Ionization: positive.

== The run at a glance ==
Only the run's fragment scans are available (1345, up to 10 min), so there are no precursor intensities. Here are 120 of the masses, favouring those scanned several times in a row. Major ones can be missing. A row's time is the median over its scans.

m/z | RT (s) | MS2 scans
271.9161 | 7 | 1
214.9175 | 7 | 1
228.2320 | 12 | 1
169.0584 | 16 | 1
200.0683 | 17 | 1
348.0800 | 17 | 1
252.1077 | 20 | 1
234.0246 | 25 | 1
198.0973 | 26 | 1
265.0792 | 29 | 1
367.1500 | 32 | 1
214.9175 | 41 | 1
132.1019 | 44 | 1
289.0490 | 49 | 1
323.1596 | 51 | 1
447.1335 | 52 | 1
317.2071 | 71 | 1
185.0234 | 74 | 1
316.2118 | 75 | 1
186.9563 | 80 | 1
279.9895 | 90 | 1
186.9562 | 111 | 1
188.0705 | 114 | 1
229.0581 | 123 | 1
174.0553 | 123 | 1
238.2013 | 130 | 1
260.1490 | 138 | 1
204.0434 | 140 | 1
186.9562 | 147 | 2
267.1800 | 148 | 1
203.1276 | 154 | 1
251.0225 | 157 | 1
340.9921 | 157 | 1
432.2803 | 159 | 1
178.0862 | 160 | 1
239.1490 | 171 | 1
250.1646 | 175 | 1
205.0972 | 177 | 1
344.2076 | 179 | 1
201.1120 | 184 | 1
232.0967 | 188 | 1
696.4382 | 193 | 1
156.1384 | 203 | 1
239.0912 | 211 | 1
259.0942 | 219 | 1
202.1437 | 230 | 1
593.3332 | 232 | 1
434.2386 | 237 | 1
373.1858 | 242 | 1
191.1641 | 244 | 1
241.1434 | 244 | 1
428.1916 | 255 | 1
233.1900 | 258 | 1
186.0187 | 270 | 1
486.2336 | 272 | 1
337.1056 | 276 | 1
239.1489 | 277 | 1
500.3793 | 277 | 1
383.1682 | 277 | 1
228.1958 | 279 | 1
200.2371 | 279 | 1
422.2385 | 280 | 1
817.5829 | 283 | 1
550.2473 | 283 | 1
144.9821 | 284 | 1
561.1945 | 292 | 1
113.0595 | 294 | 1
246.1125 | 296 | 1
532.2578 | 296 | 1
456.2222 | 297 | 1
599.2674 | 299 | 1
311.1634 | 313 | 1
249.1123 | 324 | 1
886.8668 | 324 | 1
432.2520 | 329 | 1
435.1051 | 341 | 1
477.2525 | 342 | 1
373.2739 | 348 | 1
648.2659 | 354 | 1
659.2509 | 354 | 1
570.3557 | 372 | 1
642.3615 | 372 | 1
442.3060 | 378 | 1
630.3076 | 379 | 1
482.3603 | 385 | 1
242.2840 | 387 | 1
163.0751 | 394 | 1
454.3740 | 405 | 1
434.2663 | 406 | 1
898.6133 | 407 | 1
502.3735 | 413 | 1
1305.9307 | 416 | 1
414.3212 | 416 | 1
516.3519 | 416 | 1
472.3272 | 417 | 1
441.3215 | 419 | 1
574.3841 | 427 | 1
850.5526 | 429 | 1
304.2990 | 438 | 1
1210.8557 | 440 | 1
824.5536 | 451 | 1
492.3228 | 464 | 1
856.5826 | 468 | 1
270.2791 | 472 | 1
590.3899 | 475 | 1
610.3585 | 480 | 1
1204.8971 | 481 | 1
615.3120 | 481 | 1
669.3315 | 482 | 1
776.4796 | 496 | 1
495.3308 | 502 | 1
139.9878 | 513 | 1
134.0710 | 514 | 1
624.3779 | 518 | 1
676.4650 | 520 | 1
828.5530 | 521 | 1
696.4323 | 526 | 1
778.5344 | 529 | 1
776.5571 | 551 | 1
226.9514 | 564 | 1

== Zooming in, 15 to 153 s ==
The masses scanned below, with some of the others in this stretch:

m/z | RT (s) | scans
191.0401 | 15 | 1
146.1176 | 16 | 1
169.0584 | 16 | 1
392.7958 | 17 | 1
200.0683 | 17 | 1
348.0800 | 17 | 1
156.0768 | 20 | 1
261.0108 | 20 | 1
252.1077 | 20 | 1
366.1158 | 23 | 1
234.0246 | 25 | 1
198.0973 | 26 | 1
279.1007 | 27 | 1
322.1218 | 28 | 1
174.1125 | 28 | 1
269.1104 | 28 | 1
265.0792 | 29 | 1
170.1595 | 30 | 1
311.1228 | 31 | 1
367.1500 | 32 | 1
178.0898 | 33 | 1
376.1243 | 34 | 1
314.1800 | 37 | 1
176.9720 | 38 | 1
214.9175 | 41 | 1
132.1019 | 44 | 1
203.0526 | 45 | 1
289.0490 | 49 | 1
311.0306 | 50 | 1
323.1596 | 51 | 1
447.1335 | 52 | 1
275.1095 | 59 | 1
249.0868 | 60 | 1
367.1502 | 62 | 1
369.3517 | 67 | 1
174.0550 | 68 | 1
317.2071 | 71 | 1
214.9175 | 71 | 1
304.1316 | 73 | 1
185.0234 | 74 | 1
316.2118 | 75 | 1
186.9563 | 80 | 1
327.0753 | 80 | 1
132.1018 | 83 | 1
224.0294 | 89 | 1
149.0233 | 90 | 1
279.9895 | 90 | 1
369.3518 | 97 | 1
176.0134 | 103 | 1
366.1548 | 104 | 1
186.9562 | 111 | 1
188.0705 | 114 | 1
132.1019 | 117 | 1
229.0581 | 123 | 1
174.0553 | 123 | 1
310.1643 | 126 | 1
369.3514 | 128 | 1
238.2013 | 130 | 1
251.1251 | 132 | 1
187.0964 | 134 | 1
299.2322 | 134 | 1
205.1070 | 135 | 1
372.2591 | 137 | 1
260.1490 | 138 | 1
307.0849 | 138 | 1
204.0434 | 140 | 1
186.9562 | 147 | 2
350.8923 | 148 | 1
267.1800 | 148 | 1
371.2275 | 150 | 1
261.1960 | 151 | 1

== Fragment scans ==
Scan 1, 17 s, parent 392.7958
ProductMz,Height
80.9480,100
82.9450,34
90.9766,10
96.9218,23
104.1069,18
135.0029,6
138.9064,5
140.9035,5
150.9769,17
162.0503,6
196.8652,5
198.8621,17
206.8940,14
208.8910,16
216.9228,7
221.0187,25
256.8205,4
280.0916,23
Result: Likely inorganic or metal-containing ion. (p = 0.80)

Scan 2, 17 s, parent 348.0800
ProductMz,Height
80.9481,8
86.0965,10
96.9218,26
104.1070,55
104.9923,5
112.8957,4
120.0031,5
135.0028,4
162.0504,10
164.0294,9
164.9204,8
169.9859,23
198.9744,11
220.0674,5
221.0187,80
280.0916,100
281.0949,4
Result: Precursor ion composition C16H15FN3O3S+; no structure assigned.
Peak formulas, by exact mass:
104.9923 C2H2FN2S+
135.0028 C3H4FN2OS+
162.0504 C5H9FN3S+ (C11H6O3 lost)
164.0294 C4H7FN3OS+ (C12H8O2 lost)
221.0187 C10H6FN2OS+ (C6H9NO2 lost)

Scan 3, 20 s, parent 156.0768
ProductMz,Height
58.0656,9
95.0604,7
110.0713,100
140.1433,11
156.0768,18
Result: Ion formula C6H10N3O2+; adduct and structure open. (p = 1.00). Class: Carboxylic acids and derivatives.
Peak formulas, by exact mass:
58.0656 C3H8N+ (C3H2N2O2 lost)
95.0604 C5H7N2+ (CH3NO2 lost)
110.0713 C5H8N3+ (CH2O2 lost)
156.0768 C6H10N3O2+ (precursor)

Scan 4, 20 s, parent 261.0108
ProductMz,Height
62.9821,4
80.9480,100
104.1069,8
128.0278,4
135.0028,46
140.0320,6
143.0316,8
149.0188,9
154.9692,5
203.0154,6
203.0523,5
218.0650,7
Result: Mass differences fit C6H12O6 to 80.9480.

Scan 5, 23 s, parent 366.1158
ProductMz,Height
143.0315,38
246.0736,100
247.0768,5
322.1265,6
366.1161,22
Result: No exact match. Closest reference: a known compound, O=CC(NC(Cc1ccccc1)C(=O)O)C(O)C(O)C(O)CO ([M+Na]+ 350.1210), shifted by +15.9949 (+O). That gives C15H21NO8 ([M+Na]+). Most simply an extra oxygen (hydroxylated or oxidized form), position undetermined. The formula is firmer than the structure.
Peak formulas, by exact mass:
143.0315 C4H8NaO4+
246.0736 C11H13NNaO4+ (C4H8O4 lost)
322.1265 C14H21NNaO6+ (CO2 lost)
366.1161 C15H21NNaO8+ (precursor)

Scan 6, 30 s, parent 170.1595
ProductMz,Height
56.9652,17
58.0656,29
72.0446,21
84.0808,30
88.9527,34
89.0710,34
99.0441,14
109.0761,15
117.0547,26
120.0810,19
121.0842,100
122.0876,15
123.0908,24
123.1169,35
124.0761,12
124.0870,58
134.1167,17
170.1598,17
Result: Unknown.

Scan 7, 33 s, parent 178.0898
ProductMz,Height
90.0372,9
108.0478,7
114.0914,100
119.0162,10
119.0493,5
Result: Best ion formula, uncertain: C7H16NO2S+. (p = 0.69).
Peak formulas, by exact mass:
90.0372 C3H8NS+ (C4H8O2 lost)
108.0478 C3H10NOS+ (C4H6O lost)
114.0914 C6H12NO+ (CH4OS lost)
119.0162 C4H7O2S+ (C3H9N lost)

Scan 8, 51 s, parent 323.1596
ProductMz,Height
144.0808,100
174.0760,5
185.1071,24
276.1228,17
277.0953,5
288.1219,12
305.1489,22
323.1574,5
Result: Ion C16H23N2O5+, likely [M+H]+ of C16H22N2O5; structure open. (p = 0.98).
Peak formulas, by exact mass:
144.0808 C10H10N+ (C6H13NO5 lost)
174.0760 C7H12NO4+ (C9H11NO lost)
185.1071 C12H13N2+ (C4H10O5 lost)
276.1228 C15H18NO4+ (CH5NO lost)
305.1489 C16H21N2O4+ (H2O lost)
323.1574 C16H23N2O5+ (precursor)
Possible structures for C16H22N2O5 [M+H]+ (probability):
OCC1OC(O)C(NCCc2c[nH]c3ccccc23)C(O)C1O (in silico) (7%)
NCCc1cn(C2OC(CO)C(O)C(O)C2O)c2ccccc12 (6%)
OCC1OC(NCCc2c[nH]c3ccccc23)C(O)C(O)C1O (in silico) (3%)
none of these (84%)

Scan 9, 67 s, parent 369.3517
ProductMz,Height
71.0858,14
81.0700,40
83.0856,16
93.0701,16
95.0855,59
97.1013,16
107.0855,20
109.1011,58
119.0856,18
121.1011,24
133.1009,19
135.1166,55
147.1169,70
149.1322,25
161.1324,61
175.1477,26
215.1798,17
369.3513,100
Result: Ion formula C27H45+; adduct and structure open. (p = 1.00). Class: Steroids and steroid derivatives.
Peak formulas, by exact mass:
71.0858 C5H11+
81.0700 C6H9+
83.0856 C6H11+
93.0701 C7H9+
95.0855 C7H11+
97.1013 C7H13+
107.0855 C8H11+
109.1011 C8H13+
119.0856 C9H11+
121.1011 C9H13+
133.1009 C10H13+
135.1166 C10H15+
147.1169 C11H15+
149.1322 C11H17+
161.1324 C12H17+
175.1477 C13H19+ (C14H26 lost)
215.1798 C16H23+ (C11H22 lost)
369.3513 C27H45+ (precursor)

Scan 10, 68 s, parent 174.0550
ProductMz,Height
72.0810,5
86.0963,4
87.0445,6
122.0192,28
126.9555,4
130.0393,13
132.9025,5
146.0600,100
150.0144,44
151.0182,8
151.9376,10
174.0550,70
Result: Ion C10H8NO2+, likely [M+H]+ of C10H7NO2; structure open. (p = 0.91).
Peak formulas, by exact mass:
146.0600 C9H8NO+ (CO lost)
174.0550 C10H8NO2+ (precursor)
Possible structures for C10H7NO2 [M+H]+ (probability):
2-quinolinecarboxylic acid, O=C(O)c1ccc2ccccc2n1 (34%)
none of these (66%)

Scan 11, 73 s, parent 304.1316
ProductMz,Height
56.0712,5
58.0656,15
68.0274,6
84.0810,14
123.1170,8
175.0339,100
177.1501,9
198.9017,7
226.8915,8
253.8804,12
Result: Low-mass fragments fit 123.1170 C9H15+, 84.0810 C5H10N+, 58.0656 C3H8N+.

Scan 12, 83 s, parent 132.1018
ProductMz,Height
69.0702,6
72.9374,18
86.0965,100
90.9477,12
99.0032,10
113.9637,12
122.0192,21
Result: Ion C6H14NO2+, likely [M+H]+ of C6H13NO2; structure open. (p = 0.98). Class: Carboxylic acids and derivatives.
Peak formulas, by exact mass:
69.0702 C5H9+ (CH5NO2 lost)
86.0965 C5H12N+ (CH2O2 lost)
Possible structures for C6H13NO2 [M+H]+ (probability):
Leucine, CC(C)CC(N)C(=O)O (29%)
Isoleucine, CCC(C)C(N)C(=O)O (12%)
Norleucine, CCCCC(N)C(=O)O (5%)
none of these (54%)

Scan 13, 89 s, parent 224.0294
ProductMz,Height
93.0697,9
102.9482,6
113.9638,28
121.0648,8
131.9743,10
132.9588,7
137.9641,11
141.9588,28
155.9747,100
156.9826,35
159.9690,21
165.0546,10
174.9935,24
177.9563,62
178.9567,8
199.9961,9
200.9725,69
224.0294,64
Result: Likely inorganic or metal-containing ion. (p = 0.80)

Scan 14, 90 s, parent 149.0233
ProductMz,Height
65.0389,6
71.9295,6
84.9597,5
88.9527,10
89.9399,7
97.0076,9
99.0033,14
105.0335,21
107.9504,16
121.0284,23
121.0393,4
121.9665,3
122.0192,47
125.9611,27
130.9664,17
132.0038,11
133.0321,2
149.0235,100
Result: Best ion formula, uncertain: C8H5O3+. The call may need more than this one scan.

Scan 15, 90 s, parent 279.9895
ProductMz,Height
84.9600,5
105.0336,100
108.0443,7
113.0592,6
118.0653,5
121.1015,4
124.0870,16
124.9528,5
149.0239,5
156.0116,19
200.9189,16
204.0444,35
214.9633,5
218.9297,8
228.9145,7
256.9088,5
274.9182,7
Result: No confident match or formula.

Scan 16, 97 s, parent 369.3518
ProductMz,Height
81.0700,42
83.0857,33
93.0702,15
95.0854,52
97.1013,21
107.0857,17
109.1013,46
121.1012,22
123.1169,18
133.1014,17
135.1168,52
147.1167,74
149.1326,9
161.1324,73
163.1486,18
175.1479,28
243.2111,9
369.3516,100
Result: Ion formula C27H45+; adduct and structure open. (p = 1.00). Class: Steroids and steroid derivatives.
Peak formulas, by exact mass:
81.0700 C6H9+
83.0857 C6H11+
93.0702 C7H9+
95.0854 C7H11+
97.1013 C7H13+
107.0857 C8H11+
109.1013 C8H13+
121.1012 C9H13+
123.1169 C9H15+
133.1014 C10H13+
135.1168 C10H15+
147.1167 C11H15+
149.1326 C11H17+
161.1324 C12H17+
163.1486 C12H19+
175.1479 C13H19+ (C14H26 lost)
243.2111 C18H27+ (C9H18 lost)
369.3516 C27H45+ (precursor)

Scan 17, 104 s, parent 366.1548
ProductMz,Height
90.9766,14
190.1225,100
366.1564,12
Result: Ion C18H24NO7+, likely [M+H]+ of C18H23NO7; structure open. (p = 0.91).
Peak formulas, by exact mass:
190.1225 C12H16NO+ (C6H8O6 lost)
366.1564 C18H24NO7+ (precursor)

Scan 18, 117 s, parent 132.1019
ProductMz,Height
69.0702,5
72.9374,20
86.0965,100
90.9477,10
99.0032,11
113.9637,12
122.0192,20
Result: Ion C6H14NO2+, likely [M+H]+ of C6H13NO2; structure open. (p = 0.98). Class: Carboxylic acids and derivatives.
Peak formulas, by exact mass:
69.0702 C5H9+ (CH5NO2 lost)
86.0965 C5H12N+ (CH2O2 lost)
Possible structures for C6H13NO2 [M+H]+ (probability):
Leucine, CC(C)CC(N)C(=O)O (29%)
Isoleucine, CCC(C)C(N)C(=O)O (12%)
Norleucine, CCCCC(N)C(=O)O (5%)
none of these (54%)

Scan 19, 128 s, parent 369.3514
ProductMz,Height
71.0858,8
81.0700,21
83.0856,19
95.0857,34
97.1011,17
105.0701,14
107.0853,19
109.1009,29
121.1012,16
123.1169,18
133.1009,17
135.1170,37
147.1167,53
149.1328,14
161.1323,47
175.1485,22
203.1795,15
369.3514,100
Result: Ion formula C27H45+; adduct and structure open. (p = 1.00).
Peak formulas, by exact mass:
71.0858 C5H11+
81.0700 C6H9+
83.0856 C6H11+
95.0857 C7H11+
97.1011 C7H13+
105.0701 C8H9+
107.0853 C8H11+
109.1009 C8H13+
121.1012 C9H13+
123.1169 C9H15+
133.1009 C10H13+
135.1170 C10H15+
147.1167 C11H15+
149.1328 C11H17+
161.1323 C12H17+
175.1485 C13H19+ (C14H26 lost)
203.1795 C15H23+ (C12H22 lost)
369.3514 C27H45+ (precursor)

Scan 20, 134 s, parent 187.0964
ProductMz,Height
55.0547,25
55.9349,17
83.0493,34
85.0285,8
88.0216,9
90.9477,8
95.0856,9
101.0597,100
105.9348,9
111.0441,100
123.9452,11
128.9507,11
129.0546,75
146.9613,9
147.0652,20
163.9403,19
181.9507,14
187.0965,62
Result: Ion formula C9H15O4+; adduct and structure open. (p = 0.99).
Peak formulas, by exact mass:
55.0547 C4H7+ (C5H8O4 lost)
83.0493 C5H7O+ (C4H8O3 lost)
85.0285 C4H5O2+ (C5H10O2 lost)
95.0856 C7H11+ (C2H4O4 lost)
101.0597 C5H9O2+ (C4H6O2 lost)
111.0441 C6H7O2+ (C3H8O2 lost)
129.0546 C6H9O3+ (C3H6O lost)
147.0652 C6H11O4+ (C3H4 lost)
187.0965 C9H15O4+ (precursor)

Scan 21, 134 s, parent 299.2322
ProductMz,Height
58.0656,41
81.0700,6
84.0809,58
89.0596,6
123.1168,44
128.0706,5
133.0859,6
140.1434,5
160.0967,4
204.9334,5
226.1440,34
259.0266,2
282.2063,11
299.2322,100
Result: Mass differences fit NH3 to 282.2063. Low-mass fragments fit 160.0967 C7H14NO3+, 140.1434 C9H18N+, 133.0859 C6H13O3+, 128.0706 C6H10NO2+, 123.1168 C9H15+, 89.0596 C4H9O2+, 84.0809 C5H10N+, 81.0700 C6H9+, 58.0656 C3H8N+.

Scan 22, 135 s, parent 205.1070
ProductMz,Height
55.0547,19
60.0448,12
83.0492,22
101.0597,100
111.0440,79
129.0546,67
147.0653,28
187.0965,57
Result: Ion C9H17O5+, likely [M+H]+ of C9H16O5; structure open. (p = 0.99).
Peak formulas, by exact mass:
55.0547 C4H7+ (C5H10O5 lost)
83.0492 C5H7O+ (C4H10O4 lost)
101.0597 C5H9O2+ (C4H8O3 lost)
111.0440 C6H7O2+
129.0546 C6H9O3+ (C3H8O2 lost)
147.0653 C6H11O4+ (C3H6O lost)
187.0965 C9H15O4+ (H2O lost)

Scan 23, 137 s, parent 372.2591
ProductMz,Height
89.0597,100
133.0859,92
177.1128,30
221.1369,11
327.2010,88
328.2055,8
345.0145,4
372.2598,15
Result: Ion C16H38NO8+, likely [M+NH4]+ of C16H34O8; structure open. (p = 0.94). Class: Organooxygen compounds.
Peak formulas, by exact mass:
89.0597 C4H9O2+
133.0859 C6H13O3+
177.1128 C8H17O4+
327.2010 C14H31O8+ (C2H7N lost)
372.2598 C16H38NO8+ (precursor)
Possible structures for C16H34O8 [M+NH4]+ (probability):
CCOCCOCCOCCOCCOCCOCCOCCO (20%)
none of these (80%)

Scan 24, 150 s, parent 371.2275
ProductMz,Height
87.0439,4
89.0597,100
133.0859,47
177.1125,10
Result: Ion formula C16H35O9+; adduct and structure open. (p = 0.99). Class: Organooxygen compounds.
Peak formulas, by exact mass:
87.0439 C4H7O2+
89.0597 C4H9O2+
133.0859 C6H13O3+
177.1125 C8H17O4+ (C8H18O5 lost)

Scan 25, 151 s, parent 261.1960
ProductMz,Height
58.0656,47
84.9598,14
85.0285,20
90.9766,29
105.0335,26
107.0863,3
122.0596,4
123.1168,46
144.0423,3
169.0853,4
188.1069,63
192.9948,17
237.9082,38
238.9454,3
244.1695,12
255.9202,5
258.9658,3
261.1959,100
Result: Ion C16H25N2O+, likely [M+H]+ of C16H24N2O; structure open. (p = 0.98).
Peak formulas, by exact mass:
58.0656 C3H8N+
105.0335 C7H5O+ (C9H20N2 lost)
107.0863 C8H11+ (C8H14N2O lost)
122.0596 C7H8NO+ (C9H17N lost)
123.1168 C9H15+ (C7H10N2O lost)
188.1069 C12H14NO+ (C4H11N lost)
244.1695 C16H22NO+ (NH3 lost)
261.1959 C16H25N2O+ (precursor)
Possible structures for C16H24N2O [M+H]+ (probability):
N-(2,2,6,6-tetramethylpiperidin-4-yl)benzamide, CC1(C)CC(NC(=O)c2ccccc2)CC(C)(C)N1 (35%)
none of these (65%)

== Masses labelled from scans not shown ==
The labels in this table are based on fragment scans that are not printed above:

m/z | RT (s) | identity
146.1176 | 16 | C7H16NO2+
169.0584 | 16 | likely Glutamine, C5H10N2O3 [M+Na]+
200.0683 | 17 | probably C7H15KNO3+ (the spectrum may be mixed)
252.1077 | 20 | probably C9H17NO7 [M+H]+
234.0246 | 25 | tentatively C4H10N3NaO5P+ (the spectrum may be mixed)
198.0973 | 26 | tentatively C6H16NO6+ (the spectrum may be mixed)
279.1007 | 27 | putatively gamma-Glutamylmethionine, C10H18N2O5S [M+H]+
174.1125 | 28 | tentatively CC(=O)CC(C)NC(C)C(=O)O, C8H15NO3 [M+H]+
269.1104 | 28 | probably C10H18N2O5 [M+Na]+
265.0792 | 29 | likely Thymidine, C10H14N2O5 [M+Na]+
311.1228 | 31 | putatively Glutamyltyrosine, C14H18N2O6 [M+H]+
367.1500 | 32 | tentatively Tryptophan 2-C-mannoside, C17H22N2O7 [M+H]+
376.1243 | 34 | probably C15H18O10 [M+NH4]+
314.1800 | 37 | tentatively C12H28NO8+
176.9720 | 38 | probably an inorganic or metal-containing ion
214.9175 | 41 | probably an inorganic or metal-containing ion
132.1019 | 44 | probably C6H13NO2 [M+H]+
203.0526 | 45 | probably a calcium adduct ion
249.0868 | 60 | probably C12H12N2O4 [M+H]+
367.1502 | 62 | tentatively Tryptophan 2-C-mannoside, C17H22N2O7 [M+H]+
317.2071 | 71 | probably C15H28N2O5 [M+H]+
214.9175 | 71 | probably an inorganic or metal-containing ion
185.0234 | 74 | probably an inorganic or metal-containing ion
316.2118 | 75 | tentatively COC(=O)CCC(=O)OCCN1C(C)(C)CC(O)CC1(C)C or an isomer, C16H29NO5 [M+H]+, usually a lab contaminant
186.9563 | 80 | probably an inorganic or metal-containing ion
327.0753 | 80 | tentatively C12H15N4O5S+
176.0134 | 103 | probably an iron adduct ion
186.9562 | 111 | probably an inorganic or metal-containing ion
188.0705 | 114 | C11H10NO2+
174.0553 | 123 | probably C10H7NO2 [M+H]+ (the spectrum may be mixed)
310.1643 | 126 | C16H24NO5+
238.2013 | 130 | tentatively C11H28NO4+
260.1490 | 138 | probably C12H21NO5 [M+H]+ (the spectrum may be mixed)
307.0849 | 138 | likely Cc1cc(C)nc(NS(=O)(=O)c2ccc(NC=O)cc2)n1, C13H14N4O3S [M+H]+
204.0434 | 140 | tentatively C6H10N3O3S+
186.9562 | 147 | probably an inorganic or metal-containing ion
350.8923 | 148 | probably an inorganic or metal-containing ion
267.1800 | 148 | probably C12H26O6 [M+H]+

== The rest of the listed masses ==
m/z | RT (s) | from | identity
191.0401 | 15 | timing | probably [M+2Na-H]+ of the molecule that gives 169.0584 (likely Glutamine)
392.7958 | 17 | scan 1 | probably an inorganic or metal-containing ion
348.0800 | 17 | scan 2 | C16H15FN3O3S+
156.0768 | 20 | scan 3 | C6H10N3O2+
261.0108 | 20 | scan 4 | unlabelled
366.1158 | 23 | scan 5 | probably C15H21NO8 [M+Na]+
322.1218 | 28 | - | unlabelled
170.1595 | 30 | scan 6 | unlabelled
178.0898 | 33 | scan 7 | tentatively C7H16NO2S+
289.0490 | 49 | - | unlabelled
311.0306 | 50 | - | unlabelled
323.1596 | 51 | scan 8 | probably C16H22N2O5 [M+H]+
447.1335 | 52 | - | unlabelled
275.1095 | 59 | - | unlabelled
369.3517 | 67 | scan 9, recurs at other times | C27H45+ (perhaps background, or a peak's tail)
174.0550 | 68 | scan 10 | probably C10H7NO2 [M+H]+
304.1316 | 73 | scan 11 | unlabelled
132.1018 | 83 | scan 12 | probably C6H13NO2 [M+H]+
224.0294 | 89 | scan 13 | probably an inorganic or metal-containing ion
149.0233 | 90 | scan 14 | tentatively C8H5O3+
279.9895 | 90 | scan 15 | unlabelled
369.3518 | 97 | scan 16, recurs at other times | C27H45+ (perhaps background, or a peak's tail)
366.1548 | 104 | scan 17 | probably C18H23NO7 [M+H]+
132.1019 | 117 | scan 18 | probably C6H13NO2 [M+H]+
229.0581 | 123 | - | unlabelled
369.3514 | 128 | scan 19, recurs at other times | C27H45+ (perhaps background, or a peak's tail)
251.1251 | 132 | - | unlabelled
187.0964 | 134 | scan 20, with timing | probably [M+H-H2O]+ of the molecule that gives 205.1070 (C9H16O5)
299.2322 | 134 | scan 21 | unlabelled
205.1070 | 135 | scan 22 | probably C9H16O5 [M+H]+
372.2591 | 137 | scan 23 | probably C16H34O8 [M+NH4]+
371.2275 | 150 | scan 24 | C16H35O9+
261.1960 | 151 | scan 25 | probably C16H24N2O [M+H]+

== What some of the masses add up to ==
- At 16 s, 2 masses probably come from one molecule, likely Glutamine (C5H10N2O3): 169.0584 [M+Na]+ and 191.0401 [M+2Na-H]+.
- At 135 s, 2 masses probably come from one molecule, C9H16O5: 205.1070 [M+H]+ and 187.0964 [M+H-H2O]+.